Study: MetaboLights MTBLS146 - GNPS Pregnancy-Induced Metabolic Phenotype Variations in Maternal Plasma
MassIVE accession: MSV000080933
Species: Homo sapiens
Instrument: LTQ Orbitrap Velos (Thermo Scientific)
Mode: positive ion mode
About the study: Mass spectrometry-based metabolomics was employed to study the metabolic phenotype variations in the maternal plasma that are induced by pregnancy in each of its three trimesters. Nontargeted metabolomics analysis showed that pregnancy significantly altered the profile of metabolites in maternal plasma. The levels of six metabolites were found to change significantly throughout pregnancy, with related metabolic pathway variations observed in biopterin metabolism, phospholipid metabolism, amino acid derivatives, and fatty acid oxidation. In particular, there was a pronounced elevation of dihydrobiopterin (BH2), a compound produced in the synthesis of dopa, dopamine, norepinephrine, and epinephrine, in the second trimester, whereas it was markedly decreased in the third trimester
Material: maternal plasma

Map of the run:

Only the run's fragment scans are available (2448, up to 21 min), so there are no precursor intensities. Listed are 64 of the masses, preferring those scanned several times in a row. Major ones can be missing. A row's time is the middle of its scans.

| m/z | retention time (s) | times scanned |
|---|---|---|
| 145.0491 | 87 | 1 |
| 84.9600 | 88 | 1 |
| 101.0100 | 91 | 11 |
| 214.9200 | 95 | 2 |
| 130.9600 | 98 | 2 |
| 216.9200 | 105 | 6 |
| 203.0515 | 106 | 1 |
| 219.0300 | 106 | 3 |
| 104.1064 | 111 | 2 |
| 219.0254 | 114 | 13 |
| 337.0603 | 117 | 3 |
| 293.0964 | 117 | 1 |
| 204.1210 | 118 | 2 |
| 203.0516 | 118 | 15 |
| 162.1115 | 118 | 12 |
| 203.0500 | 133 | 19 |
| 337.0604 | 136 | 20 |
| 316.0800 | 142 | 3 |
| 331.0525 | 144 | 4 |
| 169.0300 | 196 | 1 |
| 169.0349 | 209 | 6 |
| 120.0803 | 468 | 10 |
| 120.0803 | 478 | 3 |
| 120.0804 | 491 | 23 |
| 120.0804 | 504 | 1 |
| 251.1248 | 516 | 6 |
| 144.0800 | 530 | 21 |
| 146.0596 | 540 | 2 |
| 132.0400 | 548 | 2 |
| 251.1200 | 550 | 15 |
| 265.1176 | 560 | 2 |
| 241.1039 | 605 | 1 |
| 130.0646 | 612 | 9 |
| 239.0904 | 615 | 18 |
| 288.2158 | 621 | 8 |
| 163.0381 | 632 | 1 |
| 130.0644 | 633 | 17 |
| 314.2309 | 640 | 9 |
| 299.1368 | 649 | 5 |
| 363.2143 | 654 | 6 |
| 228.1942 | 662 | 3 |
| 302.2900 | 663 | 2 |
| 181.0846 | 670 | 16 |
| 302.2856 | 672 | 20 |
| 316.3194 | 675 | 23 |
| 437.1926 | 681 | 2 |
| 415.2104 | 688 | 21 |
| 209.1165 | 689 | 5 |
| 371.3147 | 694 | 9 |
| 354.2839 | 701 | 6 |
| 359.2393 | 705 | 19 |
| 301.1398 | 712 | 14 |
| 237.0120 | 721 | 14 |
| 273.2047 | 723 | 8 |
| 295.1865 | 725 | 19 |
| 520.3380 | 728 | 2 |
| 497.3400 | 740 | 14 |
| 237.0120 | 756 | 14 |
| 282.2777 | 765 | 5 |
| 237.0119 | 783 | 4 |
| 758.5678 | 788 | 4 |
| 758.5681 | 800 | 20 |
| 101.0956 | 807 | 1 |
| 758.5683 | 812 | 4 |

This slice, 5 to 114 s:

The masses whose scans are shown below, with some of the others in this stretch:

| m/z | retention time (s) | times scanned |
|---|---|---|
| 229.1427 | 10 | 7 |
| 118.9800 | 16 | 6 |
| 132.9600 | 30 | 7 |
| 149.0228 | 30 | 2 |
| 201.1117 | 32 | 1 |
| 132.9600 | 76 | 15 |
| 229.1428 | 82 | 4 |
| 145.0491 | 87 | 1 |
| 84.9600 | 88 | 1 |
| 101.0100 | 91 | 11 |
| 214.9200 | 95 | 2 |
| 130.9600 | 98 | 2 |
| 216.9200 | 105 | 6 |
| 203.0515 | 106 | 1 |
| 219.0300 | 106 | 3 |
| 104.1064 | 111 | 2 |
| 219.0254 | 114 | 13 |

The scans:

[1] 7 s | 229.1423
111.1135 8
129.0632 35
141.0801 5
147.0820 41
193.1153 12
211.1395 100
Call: Ion formula probably C12H21O4+. This scan alone may not settle the call. Much of the strong signal is not assigned to this ion.

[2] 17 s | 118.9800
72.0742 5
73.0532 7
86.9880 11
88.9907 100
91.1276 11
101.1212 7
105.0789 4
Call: Reads as inorganic or metal-containing ion. This scan alone may not settle the call. (p = 0.78)

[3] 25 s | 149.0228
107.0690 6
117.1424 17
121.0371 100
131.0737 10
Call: Ion formula probably C8H5O3+. This scan alone may not settle the call. Much of the strong signal is not assigned to this ion.

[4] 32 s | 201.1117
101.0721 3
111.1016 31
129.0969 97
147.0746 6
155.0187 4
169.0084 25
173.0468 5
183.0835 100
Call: Ion formula probably C10H17O4+. This scan alone may not settle the call. Much of the strong signal is not assigned to this ion.

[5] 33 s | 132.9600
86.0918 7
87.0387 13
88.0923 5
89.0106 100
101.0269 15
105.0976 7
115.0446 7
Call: Reads as inorganic or metal-containing ion. This scan alone may not settle the call. (p = 0.78)

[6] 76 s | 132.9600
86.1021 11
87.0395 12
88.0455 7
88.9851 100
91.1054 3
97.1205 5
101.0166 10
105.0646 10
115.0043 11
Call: Reads as inorganic or metal-containing ion. This scan alone may not settle the call. (p = 0.78)

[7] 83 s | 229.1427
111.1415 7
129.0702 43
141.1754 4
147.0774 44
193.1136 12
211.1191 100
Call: Ion formula probably C12H21O4+. This scan alone may not settle the call. Much of the strong signal is not assigned to this ion.

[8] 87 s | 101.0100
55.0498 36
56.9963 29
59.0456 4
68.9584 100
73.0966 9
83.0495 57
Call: Reads as inorganic or metal-containing ion. This scan alone may not settle the call. (p = 0.78)

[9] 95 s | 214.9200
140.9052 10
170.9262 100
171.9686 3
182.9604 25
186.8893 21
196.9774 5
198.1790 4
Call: Reads as inorganic or metal-containing ion. This scan alone may not settle the call. (p = 0.78)

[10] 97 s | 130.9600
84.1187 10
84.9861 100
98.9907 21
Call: Reads as inorganic or metal-containing ion. (p = 0.80)

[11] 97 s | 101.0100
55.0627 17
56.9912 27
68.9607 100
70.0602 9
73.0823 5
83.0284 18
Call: Reads as inorganic or metal-containing ion. This scan alone may not settle the call. (p = 0.78)

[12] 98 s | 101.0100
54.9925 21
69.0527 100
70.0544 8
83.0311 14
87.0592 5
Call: Reads as inorganic or metal-containing ion. This scan alone may not settle the call. (p = 0.78)

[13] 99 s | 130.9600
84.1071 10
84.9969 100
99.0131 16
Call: Reads as inorganic or metal-containing ion. This scan alone may not settle the call. (p = 0.78)

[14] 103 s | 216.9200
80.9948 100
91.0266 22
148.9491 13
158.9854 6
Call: Reads as inorganic or metal-containing ion. This scan alone may not settle the call. (p = 0.78)

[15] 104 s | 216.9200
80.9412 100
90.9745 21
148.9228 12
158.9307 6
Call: Reads as inorganic or metal-containing ion. (p = 0.65)

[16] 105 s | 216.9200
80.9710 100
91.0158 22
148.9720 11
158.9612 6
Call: Reads as inorganic or metal-containing ion. This scan alone may not settle the call. (p = 0.78)

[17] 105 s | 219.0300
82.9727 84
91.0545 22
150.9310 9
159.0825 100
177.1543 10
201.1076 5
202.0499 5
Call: Reads as inorganic or metal-containing ion. This scan alone may not settle the call. (p = 0.78)

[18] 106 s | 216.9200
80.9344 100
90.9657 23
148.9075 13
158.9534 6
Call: Reads as inorganic or metal-containing ion. This scan alone may not settle the call. (p = 0.78)

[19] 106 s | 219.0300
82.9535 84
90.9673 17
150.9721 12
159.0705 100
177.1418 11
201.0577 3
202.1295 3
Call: Reads as inorganic or metal-containing ion. This scan alone may not settle the call. (p = 0.78)

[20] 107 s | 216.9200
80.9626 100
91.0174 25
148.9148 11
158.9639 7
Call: Reads as inorganic or metal-containing ion. This scan alone may not settle the call. (p = 0.78)

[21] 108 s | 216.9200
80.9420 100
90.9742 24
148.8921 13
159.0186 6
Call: Reads as inorganic or metal-containing ion. (p = 0.65)

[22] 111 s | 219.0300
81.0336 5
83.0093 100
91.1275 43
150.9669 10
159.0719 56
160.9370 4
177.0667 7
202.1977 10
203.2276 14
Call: Reads as inorganic or metal-containing ion. This scan alone may not settle the call. (p = 0.78)

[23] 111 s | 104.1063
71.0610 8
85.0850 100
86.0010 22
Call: Ion formula probably C5H14NO+. This scan alone may not settle the call. Much of the strong signal is not assigned to this ion.

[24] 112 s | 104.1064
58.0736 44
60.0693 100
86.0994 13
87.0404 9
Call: Ion formula probably C5H14NO+. Much of the strong signal is not assigned to this ion.

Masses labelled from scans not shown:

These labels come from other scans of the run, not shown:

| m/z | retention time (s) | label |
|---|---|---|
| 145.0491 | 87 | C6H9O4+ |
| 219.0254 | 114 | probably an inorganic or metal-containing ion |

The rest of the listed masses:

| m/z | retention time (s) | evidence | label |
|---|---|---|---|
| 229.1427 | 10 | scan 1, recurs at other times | tentatively C12H21O4+ (the spectrum may be mixed) (perhaps background, or a peak's tail) |
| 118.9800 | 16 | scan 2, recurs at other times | probably an inorganic or metal-containing ion (perhaps background, or a peak's tail) |
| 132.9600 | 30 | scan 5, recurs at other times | probably an inorganic or metal-containing ion (perhaps background, or a peak's tail) |
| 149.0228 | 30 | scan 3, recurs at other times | tentatively C8H5O3+ (the spectrum may be mixed) (perhaps background, or a peak's tail) |
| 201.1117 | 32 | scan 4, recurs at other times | tentatively C10H17O4+ (the spectrum may be mixed) (perhaps background, or a peak's tail) |
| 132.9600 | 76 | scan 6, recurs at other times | probably an inorganic or metal-containing ion (perhaps background, or a peak's tail) |
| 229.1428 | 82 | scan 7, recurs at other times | tentatively C12H21O4+ (the spectrum may be mixed) (perhaps background, or a peak's tail) |
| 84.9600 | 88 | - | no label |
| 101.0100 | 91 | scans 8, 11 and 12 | probably an inorganic or metal-containing ion |
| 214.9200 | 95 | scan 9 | probably an inorganic or metal-containing ion |
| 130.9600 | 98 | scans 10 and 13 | probably an inorganic or metal-containing ion |
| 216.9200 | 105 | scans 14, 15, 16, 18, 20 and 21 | probably an inorganic or metal-containing ion |
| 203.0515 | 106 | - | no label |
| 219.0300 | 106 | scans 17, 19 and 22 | probably an inorganic or metal-containing ion |
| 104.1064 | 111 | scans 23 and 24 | tentatively C5H14NO+ (the spectrum may be mixed) |